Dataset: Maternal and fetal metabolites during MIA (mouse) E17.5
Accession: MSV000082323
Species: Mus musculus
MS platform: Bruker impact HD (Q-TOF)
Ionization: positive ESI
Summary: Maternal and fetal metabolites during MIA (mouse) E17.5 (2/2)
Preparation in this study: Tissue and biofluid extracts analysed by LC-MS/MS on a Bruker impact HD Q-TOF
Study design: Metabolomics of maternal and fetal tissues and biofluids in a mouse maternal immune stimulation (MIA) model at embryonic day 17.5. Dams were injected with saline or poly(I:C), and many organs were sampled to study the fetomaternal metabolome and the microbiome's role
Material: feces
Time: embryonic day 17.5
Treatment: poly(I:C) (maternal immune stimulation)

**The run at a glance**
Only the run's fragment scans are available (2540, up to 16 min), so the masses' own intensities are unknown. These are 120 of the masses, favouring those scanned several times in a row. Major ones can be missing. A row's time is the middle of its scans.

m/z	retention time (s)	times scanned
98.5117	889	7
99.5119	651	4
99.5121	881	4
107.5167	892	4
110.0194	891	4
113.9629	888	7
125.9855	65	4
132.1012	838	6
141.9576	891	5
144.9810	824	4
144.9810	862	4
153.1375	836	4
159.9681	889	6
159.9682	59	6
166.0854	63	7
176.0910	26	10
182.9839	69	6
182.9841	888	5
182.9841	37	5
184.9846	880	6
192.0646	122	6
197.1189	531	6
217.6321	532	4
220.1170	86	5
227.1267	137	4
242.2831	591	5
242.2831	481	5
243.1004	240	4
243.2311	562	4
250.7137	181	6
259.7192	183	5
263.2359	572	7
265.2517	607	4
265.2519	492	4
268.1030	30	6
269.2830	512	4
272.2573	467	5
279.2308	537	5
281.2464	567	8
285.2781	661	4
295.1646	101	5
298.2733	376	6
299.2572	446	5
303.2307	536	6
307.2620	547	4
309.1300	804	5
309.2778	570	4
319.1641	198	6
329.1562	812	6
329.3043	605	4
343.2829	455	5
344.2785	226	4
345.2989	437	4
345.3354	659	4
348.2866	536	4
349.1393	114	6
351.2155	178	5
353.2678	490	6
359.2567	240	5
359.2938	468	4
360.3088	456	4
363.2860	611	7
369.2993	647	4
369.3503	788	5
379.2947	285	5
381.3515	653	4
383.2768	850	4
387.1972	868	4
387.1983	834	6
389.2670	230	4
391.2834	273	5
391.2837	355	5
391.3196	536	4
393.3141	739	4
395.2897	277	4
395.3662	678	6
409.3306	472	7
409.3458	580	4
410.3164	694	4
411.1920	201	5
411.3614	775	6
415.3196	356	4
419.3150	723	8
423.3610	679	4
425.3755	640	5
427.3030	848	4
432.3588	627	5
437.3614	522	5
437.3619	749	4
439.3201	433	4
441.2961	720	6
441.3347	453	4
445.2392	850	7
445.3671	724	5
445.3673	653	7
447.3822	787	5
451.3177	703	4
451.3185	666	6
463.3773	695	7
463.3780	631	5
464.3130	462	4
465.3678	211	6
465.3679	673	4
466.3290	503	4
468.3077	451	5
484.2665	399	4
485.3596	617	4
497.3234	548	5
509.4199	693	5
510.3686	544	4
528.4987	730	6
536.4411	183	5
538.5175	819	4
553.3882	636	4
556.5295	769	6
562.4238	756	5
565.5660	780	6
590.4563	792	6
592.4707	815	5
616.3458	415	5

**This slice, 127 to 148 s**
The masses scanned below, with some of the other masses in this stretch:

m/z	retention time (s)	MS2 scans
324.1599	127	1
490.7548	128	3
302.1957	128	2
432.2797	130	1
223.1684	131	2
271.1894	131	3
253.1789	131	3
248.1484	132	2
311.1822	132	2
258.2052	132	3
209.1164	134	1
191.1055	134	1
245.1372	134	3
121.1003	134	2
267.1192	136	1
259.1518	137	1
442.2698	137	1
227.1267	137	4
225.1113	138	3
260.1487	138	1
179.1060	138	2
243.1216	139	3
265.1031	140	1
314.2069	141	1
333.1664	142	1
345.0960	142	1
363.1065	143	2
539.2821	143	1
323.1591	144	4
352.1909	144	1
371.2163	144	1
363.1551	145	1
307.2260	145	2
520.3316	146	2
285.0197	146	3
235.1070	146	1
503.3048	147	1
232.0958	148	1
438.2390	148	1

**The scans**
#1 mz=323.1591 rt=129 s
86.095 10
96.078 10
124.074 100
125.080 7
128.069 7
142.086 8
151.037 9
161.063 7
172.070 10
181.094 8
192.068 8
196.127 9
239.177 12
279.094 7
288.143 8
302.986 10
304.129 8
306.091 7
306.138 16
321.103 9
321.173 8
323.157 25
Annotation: Best ion formula, uncertain: C16H23N2O5+. Estimated probability 0.60.
Assigned peaks: 323.157 C16H23N2O5+ (precursor) | 142.086 C7H12NO2+ | 128.069 C6H10NO2+ | 124.074 C7H10NO+ | 86.095 C5H12N+

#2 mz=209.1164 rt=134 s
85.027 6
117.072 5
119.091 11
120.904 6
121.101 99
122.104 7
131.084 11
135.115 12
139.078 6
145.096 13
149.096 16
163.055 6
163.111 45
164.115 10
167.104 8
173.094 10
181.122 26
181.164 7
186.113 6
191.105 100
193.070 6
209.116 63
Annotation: Ion formula C12H17O3+; adduct and structure open. Estimated probability 1.00.
Assigned peaks: 209.116 C12H17O3+ (precursor) | 191.105 C12H15O2+ | 181.122 C11H17O2+ | 173.094 C12H13O+ | 163.111 C11H15O+ | 149.096 C10H13O+ | 135.115 C10H15+ | 131.084 C10H11+ | 121.101 C9H13+

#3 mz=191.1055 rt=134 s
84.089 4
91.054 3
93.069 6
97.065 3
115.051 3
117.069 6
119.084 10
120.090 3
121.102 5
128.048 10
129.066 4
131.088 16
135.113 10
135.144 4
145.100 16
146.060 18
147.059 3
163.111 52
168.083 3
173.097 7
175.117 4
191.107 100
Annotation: Ion formula C12H15O2+; adduct and structure open. This ion alone may not settle the call. Estimated probability 0.94.
Assigned peaks: 191.107 C12H15O2+ (precursor) | 163.111 C11H15O+ | 145.100 C11H13+ | 119.084 C9H11+ | 117.069 C9H9+ | 93.069 C7H9+ | 91.054 C7H7+

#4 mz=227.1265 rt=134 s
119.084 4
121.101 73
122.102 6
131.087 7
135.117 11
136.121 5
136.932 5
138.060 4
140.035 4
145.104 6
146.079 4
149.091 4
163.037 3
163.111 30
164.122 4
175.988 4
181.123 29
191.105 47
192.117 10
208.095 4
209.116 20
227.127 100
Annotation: Ion formula C12H19O4+; adduct and structure open. This scan alone may not settle the call. Estimated probability 0.96.
Assigned peaks: 227.127 C12H19O4+ (precursor) | 209.116 C12H17O3+ | 191.105 C12H15O2+ | 163.111 C11H15O+ | 135.117 C10H15+ | 121.101 C9H13+ | 119.084 C9H11+

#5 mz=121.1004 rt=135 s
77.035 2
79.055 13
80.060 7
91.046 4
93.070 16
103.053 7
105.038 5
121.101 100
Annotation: Ion formula C9H13+; adduct and structure open. Possibly formed in the source.

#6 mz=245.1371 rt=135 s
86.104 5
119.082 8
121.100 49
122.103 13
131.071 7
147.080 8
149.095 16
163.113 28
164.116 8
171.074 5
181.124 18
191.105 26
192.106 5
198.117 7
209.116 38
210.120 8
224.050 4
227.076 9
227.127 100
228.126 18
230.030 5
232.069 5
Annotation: Best ion formula, uncertain: C12H21O5+. This ion alone may not settle the call. Estimated probability 0.89.
Assigned peaks: 227.127 C12H19O4+ | 209.116 C12H17O3+ | 191.105 C12H15O2+ | 149.095 C10H13O+ | 147.080 C10H11O+ | 121.100 C9H13+

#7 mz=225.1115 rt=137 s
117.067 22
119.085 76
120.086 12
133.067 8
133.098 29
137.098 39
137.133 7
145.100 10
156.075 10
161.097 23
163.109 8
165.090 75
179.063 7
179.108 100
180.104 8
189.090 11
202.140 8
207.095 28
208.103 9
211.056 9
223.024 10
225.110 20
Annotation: Ion formula C12H17O4+; adduct and structure open. This scan alone may not settle the call.

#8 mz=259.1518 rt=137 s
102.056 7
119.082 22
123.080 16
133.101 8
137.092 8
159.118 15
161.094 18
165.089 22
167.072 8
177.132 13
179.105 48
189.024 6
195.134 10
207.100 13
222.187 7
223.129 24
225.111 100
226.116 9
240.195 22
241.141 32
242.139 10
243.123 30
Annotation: Losses from the precursor: H2O to 241.141. Formula candidates: C13H23O5+, score 0.75. If right, neutral C13H22O5, [M+H]+. Under C13H23O5+: fragments: 243.123 C12H19O5+, 241.141 C13H21O4+, 225.111 C12H17O4+, 207.100 C12H15O3+, 179.105 C11H15O2+, 165.089 C10H13O2+, 161.094 C11H13O+, 133.101 C10H13+, 123.080 C8H11O+. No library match.

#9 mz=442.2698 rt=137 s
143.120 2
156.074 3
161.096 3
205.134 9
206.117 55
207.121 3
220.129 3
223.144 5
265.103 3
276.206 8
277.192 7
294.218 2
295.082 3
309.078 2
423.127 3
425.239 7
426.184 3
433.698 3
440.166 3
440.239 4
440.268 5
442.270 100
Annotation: Best ion formula, uncertain: C25H36N3O4+. Estimated probability 0.87.
Assigned peaks: 442.270 C25H36N3O4+ (precursor) | 425.239 C25H33N2O4+ | 277.192 C21H25+ | 276.206 C16H26N3O+ | 223.144 C12H19N2O2+ | 220.129 C8H18N3O4+ | 206.117 C12H16NO2+ | 205.134 C12H17N2O+ | 161.096 C11H13O+

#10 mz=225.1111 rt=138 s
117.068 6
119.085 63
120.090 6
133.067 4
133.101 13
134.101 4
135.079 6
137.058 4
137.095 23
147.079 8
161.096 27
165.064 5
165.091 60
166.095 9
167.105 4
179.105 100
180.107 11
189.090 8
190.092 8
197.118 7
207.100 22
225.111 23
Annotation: Ion formula C12H17O4+; adduct and structure open. Estimated probability 1.00.
Assigned peaks: 225.111 C12H17O4+ (precursor) | 207.100 C12H15O3+ | 189.090 C12H13O2+ | 179.105 C11H15O2+ | 167.105 C10H15O2+ | 165.091 C10H13O2+ | 161.096 C11H13O+ | 147.079 C10H11O+ | 137.095 C9H13O+ | 135.079 C9H11O+ | 133.101 C10H13+ | 119.085 C9H11+

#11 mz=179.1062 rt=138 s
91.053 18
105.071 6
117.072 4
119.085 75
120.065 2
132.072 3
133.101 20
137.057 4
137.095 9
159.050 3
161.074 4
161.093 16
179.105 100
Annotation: Ion C11H15O2+, likely [M+H]+ of C11H14O2; structure open. This scan alone may not settle the call. Estimated probability 0.76.
Assigned peaks: 179.105 C11H15O2+ (precursor) | 137.095 C9H13O+ | 133.101 C10H13+ | 119.085 C9H11+ | 91.053 C7H7+

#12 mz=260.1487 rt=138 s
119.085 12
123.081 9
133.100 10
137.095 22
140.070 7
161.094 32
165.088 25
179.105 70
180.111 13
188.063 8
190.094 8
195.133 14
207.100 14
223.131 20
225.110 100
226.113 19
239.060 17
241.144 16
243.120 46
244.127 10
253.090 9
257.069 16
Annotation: Ion formula C12H22NO5+; adduct and structure open. Estimated probability 0.97.
Assigned peaks: 243.120 C12H19O5+ | 225.110 C12H17O4+ | 207.100 C12H15O3+ | 179.105 C11H15O2+ | 161.094 C11H13O+ | 140.070 C7H10NO2+ | 137.095 C9H13O+ | 133.100 C10H13+ | 119.085 C9H11+

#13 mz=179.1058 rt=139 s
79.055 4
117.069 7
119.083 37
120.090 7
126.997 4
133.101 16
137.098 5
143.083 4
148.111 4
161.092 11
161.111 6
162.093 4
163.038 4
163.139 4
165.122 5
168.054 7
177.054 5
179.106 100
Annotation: Ion C11H15O2+, likely [M+H]+ of C11H14O2; structure open.

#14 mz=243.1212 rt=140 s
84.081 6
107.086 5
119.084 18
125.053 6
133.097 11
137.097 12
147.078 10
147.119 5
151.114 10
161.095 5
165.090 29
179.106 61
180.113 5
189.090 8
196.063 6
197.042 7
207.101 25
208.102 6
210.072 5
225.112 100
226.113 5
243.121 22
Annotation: Ion C12H19O5+, likely [M+H]+ of C12H18O5; structure open. Estimated probability 0.94.
Assigned peaks: 243.121 C12H19O5+ (precursor) | 225.112 C12H17O4+ | 207.101 C12H15O3+ | 189.090 C12H13O2+ | 179.106 C11H15O2+ | 165.090 C10H13O2+ | 161.095 C11H13O+ | 119.084 C9H11+ | 107.086 C8H11+
Candidates for C12H18O5 [M+H]+, with the chance of each: 10% O=C(O)CCC12CCCCC1(O)OC(=O)CC2 | 9% O=C(O)CCC1(CCC(=O)O)CCCCC1=O | 7% O=C(O)CCCCC1C(=O)CCC1CC(=O)O (in silico) | 5% CC1CCC(CC(=O)O)C(CCC(=O)O)C1=O | 4% 3-[3-(2-carboxyethyl)-2-oxocyclohexyl]propanoic acid, O=C(O)CCC1CCCC(CCC(=O)O)C1=O | 65% something else

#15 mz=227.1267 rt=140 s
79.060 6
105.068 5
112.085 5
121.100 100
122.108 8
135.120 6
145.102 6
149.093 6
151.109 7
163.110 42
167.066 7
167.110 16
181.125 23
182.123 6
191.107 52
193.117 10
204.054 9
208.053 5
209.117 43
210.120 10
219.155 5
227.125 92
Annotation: Ion formula C12H19O4+; adduct and structure open. This scan alone may not settle the call. Estimated probability 0.97.
Assigned peaks: 227.125 C12H19O4+ (precursor) | 209.117 C12H17O3+ | 191.107 C12H15O2+ | 163.110 C11H15O+ | 121.100 C9H13+

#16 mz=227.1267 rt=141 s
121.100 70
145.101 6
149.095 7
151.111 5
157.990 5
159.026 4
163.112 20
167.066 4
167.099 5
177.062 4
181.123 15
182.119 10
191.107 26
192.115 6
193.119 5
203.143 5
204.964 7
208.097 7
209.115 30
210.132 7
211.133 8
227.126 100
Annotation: Ion C12H19O4+, likely [M+H]+ of C12H18O4; structure open. Estimated probability 0.73.
Assigned peaks: 227.126 C12H19O4+ (precursor) | 209.115 C12H17O3+ | 191.107 C12H15O2+ | 163.112 C11H15O+ | 151.111 C10H15O+ | 149.095 C10H13O+ | 145.101 C11H13+ | 121.100 C9H13+

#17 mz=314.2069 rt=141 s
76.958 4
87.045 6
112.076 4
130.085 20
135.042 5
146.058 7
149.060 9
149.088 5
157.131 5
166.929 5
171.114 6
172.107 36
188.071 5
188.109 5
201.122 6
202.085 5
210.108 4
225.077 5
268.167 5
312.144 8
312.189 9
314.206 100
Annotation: By mass alone: 112.076 C6H10NO+. No confident formula. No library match.

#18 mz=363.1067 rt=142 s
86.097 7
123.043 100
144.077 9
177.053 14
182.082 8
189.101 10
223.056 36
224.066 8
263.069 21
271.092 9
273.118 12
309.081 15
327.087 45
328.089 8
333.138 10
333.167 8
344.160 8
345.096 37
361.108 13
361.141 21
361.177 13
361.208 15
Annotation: Ion C18H19O8+, likely [M+H]+ of C18H18O8; structure open. Estimated probability 0.73.
Assigned peaks: 345.096 C18H17O7+ | 327.087 C18H15O6+ | 263.069 C17H11O3+ | 177.053 C10H9O3+ | 123.043 C7H7O2+

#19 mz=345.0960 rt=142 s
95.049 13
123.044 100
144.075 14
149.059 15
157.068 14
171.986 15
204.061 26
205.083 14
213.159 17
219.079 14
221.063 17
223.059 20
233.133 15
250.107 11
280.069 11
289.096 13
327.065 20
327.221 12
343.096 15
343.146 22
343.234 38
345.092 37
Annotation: Best ion formula, uncertain: C18H17O7+.

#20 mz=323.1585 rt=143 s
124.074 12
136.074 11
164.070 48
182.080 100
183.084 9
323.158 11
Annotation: Best ion formula, uncertain: C16H23N2O5+. Estimated probability 0.51.
Assigned peaks: 323.158 C16H23N2O5+ (precursor) | 182.080 C9H12NO3+ | 164.070 C9H10NO2+ | 136.074 C8H10NO+ | 124.074 C7H10NO+

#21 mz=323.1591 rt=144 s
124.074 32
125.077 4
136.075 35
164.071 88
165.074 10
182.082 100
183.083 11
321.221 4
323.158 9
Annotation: Best ion formula, uncertain: C16H23N2O5+. Estimated probability 0.51.
Assigned peaks: 323.158 C16H23N2O5+ (precursor) | 164.071 C9H10NO2+ | 136.075 C8H10NO+ | 124.074 C7H10NO+

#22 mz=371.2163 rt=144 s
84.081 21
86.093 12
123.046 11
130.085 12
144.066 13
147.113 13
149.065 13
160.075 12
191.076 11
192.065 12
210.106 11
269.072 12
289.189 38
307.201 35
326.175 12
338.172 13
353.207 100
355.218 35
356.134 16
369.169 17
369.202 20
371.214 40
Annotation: Formula C18H30N2O6 ([M+H]+), rings plus double bonds: 5. No structure assigned.
Assigned peaks: 371.214 C18H31N2O6+ (precursor) | 353.207 C18H29N2O5+ | 338.172 C18H26O6+• | 307.201 C17H27N2O3+ | 289.189 C17H25N2O2+ | 192.065 C10H10NO3+ | 160.075 C10H10NO+ | 144.066 C6H10NO3+ | 130.085 C6H12NO2+ | 84.081 C5H10N+

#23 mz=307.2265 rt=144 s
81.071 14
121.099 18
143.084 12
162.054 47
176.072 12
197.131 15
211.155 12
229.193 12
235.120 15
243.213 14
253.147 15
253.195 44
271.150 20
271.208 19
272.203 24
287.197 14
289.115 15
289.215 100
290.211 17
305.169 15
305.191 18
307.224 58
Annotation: Ion formula C19H31O3+; adduct and structure open.

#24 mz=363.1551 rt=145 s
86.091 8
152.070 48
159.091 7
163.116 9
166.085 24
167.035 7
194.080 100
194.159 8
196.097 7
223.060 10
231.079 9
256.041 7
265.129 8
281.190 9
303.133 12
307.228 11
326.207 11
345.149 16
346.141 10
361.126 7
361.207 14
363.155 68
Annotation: Losses from the precursor: C2H4O2 to 303.133. By mass alone: 159.091 C10H11N2+. No confident formula. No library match.

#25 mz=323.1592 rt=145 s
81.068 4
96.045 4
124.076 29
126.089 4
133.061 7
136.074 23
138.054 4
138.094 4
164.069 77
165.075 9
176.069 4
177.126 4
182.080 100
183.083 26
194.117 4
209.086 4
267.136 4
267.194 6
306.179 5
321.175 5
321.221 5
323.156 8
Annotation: Best ion formula, uncertain: C16H23N2O5+. Estimated probability 0.51.
Assigned peaks: 323.156 C16H23N2O5+ (precursor) | 194.117 C11H16NO2+ | 182.080 C9H12NO3+ | 176.069 C10H10NO2+ | 164.069 C9H10NO2+ | 138.054 C7H8NO2+ | 124.076 C7H10NO+

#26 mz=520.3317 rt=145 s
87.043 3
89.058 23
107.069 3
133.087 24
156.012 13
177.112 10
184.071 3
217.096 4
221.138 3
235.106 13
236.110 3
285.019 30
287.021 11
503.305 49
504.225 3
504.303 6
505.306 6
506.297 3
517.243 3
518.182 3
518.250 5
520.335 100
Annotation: Losses from the precursor: NH3 to 503.305. By mass alone: 89.058 C4H9O2+, 87.043 C4H7O2+. Often a marker: 89.058 (polyethylene glycol unit); isomers are possible. No confident formula. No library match.

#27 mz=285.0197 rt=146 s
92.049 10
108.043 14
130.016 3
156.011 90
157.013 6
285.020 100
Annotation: Tentatively Sulfachloropyridazine, Nc1ccc(S(=O)(=O)Nc2ccc(Cl)nn2)cc1 (C10H9ClN4O2S, [M+H]+). Estimated probability 0.59. Class: Benzene and substituted derivatives.
Assigned peaks: 285.020 C10H10ClN4O2S+ (precursor) | 156.011 C6H6NO2S+ | 108.043 C6H6NO+ | 92.049 C6H6N+
Candidates for C10H9ClN4O2S [M+H]+, with the chance of each: 59% Sulfachloropyridazine, Nc1ccc(S(=O)(=O)Nc2ccc(Cl)nn2)cc1 | 4% Sulfaclozine, Nc1ccc(S(=O)(=O)Nc2cncc(Cl)n2)cc1 | 37% something else

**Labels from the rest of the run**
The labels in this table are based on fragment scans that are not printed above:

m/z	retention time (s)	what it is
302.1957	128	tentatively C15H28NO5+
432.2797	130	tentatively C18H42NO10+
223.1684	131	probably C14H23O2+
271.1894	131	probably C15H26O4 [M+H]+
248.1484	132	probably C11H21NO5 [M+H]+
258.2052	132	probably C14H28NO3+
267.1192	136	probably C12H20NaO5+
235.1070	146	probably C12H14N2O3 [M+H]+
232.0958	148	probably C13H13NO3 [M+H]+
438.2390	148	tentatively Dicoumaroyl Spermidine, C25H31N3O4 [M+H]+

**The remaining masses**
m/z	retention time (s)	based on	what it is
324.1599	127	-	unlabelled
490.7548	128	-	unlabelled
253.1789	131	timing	probably [M+H-H2O]+ of the molecule that gives 271.1894 (C15H26O4)
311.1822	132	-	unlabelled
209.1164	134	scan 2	C12H17O3+
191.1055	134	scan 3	probably C12H15O2+
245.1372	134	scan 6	tentatively C12H21O5+
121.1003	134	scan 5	probably C9H13+
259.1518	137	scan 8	unlabelled
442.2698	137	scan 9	tentatively C25H36N3O4+
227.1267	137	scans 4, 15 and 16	probably C12H18O4 [M+H]+
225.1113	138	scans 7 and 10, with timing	probably [M+H-H2O]+ of the molecule that gives 243.1216 (C12H18O5)
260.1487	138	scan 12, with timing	probably [M+NH4]+ of the molecule that gives 243.1216 (C12H18O5)
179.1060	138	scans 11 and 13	probably C11H14O2 [M+H]+
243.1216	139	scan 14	probably C12H18O5 [M+H]+
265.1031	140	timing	probably [M+Na]+ of the molecule that gives 243.1216 (C12H18O5)
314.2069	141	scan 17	unlabelled
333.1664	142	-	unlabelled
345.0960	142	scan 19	tentatively C18H17O7+
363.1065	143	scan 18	probably C18H18O8 [M+H]+
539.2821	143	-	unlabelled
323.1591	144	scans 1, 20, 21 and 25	tentatively C16H23N2O5+
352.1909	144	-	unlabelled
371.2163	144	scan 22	probably C18H30N2O6 [M+H]+
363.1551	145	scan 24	unlabelled
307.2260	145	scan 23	probably C19H31O3+
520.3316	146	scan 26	unlabelled
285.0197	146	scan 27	tentatively Sulfachloropyridazine, C10H9ClN4O2S [M+H]+, often an added standard
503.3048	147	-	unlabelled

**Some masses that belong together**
- At 131 s, 2 masses probably come from one molecule, C15H26O4: 271.1894 [M+H]+ and 253.1789 [M+H-H2O]+.
- At 139 s, 4 masses probably come from one molecule, C12H18O5: 243.1216 [M+H]+, 265.1031 [M+Na]+, 260.1487 [M+NH4]+ and 225.1113 [M+H-H2O]+.